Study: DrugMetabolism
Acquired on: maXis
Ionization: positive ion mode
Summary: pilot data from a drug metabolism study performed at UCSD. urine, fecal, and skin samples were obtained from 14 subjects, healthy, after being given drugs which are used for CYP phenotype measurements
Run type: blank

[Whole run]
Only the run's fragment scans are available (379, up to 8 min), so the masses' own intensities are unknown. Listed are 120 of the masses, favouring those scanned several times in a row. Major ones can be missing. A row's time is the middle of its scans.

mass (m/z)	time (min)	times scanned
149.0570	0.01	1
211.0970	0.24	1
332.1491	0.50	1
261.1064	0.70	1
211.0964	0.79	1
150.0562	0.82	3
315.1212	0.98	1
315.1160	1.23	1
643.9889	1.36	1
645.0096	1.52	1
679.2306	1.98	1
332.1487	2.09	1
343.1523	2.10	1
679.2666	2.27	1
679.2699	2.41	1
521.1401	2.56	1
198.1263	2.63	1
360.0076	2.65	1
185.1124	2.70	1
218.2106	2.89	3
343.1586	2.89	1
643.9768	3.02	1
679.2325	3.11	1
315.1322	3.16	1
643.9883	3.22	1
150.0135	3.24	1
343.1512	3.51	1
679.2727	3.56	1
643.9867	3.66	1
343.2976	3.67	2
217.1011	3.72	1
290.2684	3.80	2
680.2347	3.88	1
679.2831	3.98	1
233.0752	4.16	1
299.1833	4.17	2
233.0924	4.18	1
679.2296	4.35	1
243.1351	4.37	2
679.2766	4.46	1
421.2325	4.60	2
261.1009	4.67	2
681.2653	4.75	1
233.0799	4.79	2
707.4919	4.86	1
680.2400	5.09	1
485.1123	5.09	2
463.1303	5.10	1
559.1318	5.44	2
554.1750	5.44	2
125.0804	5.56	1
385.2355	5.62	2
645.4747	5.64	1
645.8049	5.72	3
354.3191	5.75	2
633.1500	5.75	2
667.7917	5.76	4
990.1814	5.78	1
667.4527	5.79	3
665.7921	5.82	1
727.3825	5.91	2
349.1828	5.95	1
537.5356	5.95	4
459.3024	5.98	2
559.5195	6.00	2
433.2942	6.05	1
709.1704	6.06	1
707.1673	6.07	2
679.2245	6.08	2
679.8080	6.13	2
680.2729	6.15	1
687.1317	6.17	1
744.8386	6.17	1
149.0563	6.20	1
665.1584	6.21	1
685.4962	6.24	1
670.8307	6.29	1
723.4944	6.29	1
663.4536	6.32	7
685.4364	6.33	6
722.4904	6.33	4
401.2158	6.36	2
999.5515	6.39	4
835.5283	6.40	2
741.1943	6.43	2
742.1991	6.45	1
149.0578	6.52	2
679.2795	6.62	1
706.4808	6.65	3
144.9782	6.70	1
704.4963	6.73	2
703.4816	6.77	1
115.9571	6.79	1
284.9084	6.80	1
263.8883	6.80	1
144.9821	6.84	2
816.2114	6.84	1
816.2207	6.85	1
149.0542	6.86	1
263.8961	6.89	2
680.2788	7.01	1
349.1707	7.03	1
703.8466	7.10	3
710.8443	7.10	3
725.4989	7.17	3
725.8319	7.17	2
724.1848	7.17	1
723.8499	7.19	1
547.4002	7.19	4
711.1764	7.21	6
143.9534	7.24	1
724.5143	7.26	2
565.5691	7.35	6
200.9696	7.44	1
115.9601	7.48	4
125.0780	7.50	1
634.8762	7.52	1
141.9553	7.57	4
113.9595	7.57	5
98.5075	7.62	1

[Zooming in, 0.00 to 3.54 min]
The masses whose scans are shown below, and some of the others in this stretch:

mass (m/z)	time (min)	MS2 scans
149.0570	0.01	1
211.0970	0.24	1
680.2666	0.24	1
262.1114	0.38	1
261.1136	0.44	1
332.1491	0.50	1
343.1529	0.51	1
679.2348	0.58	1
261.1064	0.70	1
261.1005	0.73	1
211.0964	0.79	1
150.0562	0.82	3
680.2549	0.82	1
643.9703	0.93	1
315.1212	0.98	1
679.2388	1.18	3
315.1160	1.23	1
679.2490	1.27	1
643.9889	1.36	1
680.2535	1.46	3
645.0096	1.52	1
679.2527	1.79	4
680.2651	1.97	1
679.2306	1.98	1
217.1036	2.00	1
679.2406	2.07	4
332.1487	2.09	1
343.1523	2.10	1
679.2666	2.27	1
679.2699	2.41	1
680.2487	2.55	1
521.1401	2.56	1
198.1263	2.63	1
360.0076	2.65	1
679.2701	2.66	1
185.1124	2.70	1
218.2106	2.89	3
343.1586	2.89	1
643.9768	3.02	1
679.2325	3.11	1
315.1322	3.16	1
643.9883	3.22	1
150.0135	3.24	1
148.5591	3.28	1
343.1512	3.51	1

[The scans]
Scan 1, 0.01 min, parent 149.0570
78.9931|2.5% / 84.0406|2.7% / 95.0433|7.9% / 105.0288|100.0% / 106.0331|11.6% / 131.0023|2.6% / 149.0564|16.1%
Tentative composition C7H10NaO2+. This scan alone may not settle the call. Some main peaks are unassigned, so the spectrum may be mixed.

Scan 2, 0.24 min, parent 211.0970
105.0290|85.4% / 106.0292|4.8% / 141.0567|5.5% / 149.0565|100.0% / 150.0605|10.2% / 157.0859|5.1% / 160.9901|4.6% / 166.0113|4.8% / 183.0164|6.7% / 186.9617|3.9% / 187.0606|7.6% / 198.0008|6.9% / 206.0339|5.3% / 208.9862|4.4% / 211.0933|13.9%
Ion formula C11H15O4+; adduct and structure open. This scan alone may not settle the call. Some main peaks are unassigned, so the spectrum may be mixed.

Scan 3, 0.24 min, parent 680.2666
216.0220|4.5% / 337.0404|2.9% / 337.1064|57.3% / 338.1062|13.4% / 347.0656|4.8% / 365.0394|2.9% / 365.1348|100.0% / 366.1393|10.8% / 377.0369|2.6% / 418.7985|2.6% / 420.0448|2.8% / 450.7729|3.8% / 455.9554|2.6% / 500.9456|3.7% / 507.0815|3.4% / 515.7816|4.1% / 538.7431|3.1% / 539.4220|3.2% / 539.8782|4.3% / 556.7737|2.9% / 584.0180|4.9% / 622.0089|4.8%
Ranked ion formulas (unconfirmed): C36H42NO12+ 0.08.

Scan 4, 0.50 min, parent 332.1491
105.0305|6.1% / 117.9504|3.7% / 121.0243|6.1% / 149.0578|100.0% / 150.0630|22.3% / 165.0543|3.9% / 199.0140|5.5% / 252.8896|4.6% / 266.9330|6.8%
Tentative composition C18H22NO5+. This ion alone may not settle the call.
Peaks: m/z 149.0578 C9H9O2+

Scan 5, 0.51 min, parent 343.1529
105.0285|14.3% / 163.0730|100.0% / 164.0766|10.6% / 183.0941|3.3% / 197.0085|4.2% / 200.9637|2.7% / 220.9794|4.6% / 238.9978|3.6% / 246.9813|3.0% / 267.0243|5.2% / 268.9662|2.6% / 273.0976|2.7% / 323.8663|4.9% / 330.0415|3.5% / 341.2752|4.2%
[M+H]+ of C20H22O5; best candidate, uncertain: Di(propylene glycol) dibenzoate, CC(COCC(C)OC(=O)c1ccccc1)OC(=O)c1ccccc1. This scan alone may not settle the call.
Peaks: m/z 163.0730 C10H11O2+
Ranked candidates for C20H22O5 [M+H]+: Di(propylene glycol) dibenzoate, CC(COCC(C)OC(=O)c1ccccc1)OC(=O)c1ccccc1 (0.56); 2-(2-benzoyloxypropoxy)propyl benzoate, CC(COC(=O)c1ccccc1)OCC(C)OC(=O)c1ccccc1 (0.04); none of these (0.40)

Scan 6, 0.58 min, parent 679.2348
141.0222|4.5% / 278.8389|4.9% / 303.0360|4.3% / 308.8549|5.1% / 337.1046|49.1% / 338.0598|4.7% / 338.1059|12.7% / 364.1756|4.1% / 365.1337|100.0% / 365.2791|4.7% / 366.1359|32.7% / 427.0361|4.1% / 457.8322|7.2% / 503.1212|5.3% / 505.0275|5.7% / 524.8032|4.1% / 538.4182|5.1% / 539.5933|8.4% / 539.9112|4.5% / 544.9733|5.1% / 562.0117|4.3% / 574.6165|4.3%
Ranked ion formulas (unconfirmed): C36H39O13+ 0.17.

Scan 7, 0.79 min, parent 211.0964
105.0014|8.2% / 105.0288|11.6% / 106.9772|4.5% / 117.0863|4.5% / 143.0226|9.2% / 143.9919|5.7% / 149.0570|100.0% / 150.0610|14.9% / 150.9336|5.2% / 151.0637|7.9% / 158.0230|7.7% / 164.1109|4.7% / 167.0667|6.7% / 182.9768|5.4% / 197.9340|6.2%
Ion formula C11H15O4+; adduct and structure open. This scan alone may not settle the call. Some main peaks are unassigned, so the spectrum may be mixed.

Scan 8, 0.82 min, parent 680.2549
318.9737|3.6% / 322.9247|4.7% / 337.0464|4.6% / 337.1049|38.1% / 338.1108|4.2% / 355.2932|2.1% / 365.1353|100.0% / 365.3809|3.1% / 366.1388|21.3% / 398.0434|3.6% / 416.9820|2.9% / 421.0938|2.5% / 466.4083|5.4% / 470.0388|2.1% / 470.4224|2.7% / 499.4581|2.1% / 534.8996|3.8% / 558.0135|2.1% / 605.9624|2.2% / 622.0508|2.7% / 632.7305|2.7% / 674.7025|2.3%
Ranked ion formulas (unconfirmed): C32H42NO15+ 0.25.

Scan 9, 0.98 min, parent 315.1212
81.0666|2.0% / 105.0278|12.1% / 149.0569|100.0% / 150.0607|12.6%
Ion formula C18H19O5+; adduct and structure open. This scan alone may not settle the call. Some main peaks are unassigned, so the spectrum may be mixed.

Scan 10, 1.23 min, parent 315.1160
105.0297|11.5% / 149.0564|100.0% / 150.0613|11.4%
Ranked ion formulas (unconfirmed): C11H20N2NaO7+ 0.09.

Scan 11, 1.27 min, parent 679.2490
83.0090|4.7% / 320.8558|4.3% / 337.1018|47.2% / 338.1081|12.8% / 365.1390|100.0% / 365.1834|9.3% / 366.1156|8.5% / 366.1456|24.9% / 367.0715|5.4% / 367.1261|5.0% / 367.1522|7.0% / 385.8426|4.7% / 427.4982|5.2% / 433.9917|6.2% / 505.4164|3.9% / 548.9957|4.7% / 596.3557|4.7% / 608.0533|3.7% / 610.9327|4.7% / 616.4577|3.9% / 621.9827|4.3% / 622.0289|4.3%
Tentative composition C35H35N8O5S+. This scan alone may not settle the call.
Ranked candidates for C35H34N8O5S [M+H]+: [C-]#[N+]C(=Cc1cc2c(s1)-c1ccc(N(C)CCOC(=O)NCc3ccc(COc4nc(N)nc5nc[nH]c45)cc3)cc1C2(C)C)C(=O)OC (0.19); COC(=O)C(C#N)=Cc1cc2c(s1)-c1ccc(N(C)CCOC(=O)NCc3ccc(COc4nc(N)nc5nc[nH]c45)cc3)cc1C2(C)C (0.08); none of these (0.73)

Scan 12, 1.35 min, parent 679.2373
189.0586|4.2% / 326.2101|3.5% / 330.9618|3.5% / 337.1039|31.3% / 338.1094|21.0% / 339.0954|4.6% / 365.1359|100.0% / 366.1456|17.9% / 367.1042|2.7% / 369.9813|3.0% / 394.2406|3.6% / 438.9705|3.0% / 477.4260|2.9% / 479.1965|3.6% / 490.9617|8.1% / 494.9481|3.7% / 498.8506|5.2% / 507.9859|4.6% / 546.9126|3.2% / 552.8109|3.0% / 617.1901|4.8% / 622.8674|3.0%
Tentative composition C35H35N8O5S+. This scan alone may not settle the call.
Peaks: m/z 617.1901 C34H29N6O4S+ (loss of CH6N2O); m/z 189.0586 C8H13O3S+
Ranked candidates for C35H34N8O5S [M+H]+: [C-]#[N+]C(=Cc1cc2c(s1)-c1ccc(N(C)CCOC(=O)NCc3ccc(COc4nc(N)nc5nc[nH]c45)cc3)cc1C2(C)C)C(=O)OC (0.07); COC(=O)C(C#N)=Cc1cc2c(s1)-c1ccc(N(C)CCOC(=O)NCc3ccc(COc4nc(N)nc5nc[nH]c45)cc3)cc1C2(C)C (0.03); none of these (0.90)

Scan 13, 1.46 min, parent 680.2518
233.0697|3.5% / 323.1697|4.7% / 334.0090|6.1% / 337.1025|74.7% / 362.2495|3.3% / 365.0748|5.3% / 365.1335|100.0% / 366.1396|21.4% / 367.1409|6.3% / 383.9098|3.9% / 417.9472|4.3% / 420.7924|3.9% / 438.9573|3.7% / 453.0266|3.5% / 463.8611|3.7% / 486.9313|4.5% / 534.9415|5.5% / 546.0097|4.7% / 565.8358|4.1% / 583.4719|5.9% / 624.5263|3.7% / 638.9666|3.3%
Ranked ion formulas (unconfirmed): C39H38NO10+ 0.17; C32H42NO15+ 0.12.

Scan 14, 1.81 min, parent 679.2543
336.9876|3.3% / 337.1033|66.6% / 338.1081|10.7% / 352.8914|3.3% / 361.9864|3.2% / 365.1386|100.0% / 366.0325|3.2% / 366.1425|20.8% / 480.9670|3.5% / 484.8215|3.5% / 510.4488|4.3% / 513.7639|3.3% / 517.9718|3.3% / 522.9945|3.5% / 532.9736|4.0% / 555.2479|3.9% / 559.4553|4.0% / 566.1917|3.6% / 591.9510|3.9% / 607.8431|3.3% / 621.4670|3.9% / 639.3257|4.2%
Ranked ion formulas (unconfirmed): C40H39O10+ 0.35.

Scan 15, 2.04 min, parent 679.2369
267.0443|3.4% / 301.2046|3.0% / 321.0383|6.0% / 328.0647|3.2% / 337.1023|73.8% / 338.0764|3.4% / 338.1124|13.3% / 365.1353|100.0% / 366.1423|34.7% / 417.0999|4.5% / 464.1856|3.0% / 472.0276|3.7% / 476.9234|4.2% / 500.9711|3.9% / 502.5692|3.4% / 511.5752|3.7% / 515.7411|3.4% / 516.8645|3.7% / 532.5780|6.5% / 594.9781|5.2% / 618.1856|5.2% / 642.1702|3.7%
Ranked ion formulas (unconfirmed): C36H39O13+ 0.26.

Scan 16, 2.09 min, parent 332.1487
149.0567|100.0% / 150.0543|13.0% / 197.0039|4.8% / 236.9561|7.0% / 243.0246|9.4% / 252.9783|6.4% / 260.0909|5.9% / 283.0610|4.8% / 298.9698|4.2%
Tentative composition C18H22NO5+. This scan alone may not settle the call. Some main peaks are unassigned, so the spectrum may be mixed.

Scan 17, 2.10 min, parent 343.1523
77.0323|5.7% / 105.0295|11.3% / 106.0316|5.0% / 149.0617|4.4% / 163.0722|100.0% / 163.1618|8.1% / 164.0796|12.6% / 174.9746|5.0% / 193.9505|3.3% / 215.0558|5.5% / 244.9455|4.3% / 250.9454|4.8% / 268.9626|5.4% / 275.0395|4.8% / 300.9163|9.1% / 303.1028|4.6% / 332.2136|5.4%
Tentative composition C20H23O5+. This scan alone may not settle the call. Some main peaks are unassigned, so the spectrum may be mixed.

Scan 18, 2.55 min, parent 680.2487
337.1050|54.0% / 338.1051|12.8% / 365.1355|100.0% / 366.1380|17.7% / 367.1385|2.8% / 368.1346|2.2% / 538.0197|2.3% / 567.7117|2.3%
Ranked ion formulas (unconfirmed): C39H38NO10+ 0.30.

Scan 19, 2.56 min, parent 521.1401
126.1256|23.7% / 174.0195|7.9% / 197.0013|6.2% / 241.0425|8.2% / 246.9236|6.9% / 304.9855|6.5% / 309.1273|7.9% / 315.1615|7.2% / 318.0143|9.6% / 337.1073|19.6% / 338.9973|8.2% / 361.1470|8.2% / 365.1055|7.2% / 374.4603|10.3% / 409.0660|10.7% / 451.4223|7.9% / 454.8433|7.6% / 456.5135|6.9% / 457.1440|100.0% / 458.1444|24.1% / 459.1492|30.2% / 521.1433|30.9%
Small ions: 126.1256 C8H16N+. Ranked ion formulas (unconfirmed): C15H31N4O12P2+ 0.15; C23H25N2O12+ 0.11.

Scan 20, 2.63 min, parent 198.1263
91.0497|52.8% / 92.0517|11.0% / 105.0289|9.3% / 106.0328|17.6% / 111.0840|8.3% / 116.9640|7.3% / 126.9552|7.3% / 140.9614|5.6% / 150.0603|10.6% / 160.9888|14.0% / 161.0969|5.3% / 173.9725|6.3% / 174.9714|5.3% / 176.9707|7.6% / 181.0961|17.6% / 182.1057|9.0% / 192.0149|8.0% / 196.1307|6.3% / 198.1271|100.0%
Ion formula C14H16N+; adduct and structure open. This scan alone may not settle the call.

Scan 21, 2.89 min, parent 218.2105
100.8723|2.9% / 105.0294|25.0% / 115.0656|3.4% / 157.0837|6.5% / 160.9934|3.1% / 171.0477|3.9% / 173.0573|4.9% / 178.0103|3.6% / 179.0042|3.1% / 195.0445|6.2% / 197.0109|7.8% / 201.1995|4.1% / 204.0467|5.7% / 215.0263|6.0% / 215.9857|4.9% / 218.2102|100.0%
Tentative composition C12H28NO2+. This scan alone may not settle the call.

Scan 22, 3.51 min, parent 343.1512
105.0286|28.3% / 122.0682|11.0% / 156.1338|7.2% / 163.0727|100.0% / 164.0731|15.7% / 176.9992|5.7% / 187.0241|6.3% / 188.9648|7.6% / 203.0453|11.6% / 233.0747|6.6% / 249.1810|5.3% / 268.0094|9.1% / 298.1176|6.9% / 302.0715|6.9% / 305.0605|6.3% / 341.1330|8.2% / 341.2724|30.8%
Tentative composition C20H23O5+. This scan alone may not settle the call. Some main peaks are unassigned, so the spectrum may be mixed.

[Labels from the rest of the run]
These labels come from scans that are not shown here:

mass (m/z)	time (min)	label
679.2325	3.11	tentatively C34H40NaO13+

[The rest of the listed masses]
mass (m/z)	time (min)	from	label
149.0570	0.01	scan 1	tentatively C7H10NaO2+ (the spectrum may be mixed)
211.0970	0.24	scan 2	probably C11H15O4+ (the spectrum may be mixed)
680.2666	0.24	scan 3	unknown
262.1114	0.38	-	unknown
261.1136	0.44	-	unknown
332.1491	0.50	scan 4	tentatively C18H22NO5+
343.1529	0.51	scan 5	tentatively Di(propylene glycol) dibenzoate, C20H22O5 [M+H]+, usually a lab contaminant
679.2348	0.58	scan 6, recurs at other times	unknown (perhaps background, or a peak's tail)
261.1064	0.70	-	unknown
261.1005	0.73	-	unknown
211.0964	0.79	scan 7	probably C11H15O4+ (the spectrum may be mixed)
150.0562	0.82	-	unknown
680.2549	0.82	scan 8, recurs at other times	unknown (perhaps background, or a peak's tail)
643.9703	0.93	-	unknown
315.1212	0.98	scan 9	probably C18H19O5+ (the spectrum may be mixed)
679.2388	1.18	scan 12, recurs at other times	tentatively C35H35N8O5S+ (perhaps background, or a peak's tail)
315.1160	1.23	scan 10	unknown
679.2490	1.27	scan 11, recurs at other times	tentatively C35H35N8O5S+ (perhaps background, or a peak's tail)
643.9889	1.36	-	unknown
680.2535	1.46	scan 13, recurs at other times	unknown (perhaps background, or a peak's tail)
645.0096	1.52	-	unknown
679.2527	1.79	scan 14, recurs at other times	unknown (perhaps background, or a peak's tail)
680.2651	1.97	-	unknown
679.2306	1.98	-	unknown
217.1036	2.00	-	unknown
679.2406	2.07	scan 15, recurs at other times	unknown (perhaps background, or a peak's tail)
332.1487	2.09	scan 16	tentatively C18H22NO5+ (the spectrum may be mixed)
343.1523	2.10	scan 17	tentatively C20H23O5+ (the spectrum may be mixed)
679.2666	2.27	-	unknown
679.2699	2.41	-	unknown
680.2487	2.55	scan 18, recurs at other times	unknown (perhaps background, or a peak's tail)
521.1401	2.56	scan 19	unknown
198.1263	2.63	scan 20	probably C14H16N+
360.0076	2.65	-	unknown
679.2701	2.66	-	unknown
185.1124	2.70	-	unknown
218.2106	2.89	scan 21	tentatively C12H28NO2+
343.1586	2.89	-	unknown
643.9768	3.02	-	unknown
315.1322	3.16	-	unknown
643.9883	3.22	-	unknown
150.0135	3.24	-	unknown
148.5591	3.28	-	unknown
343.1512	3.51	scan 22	tentatively C20H23O5+ (the spectrum may be mixed)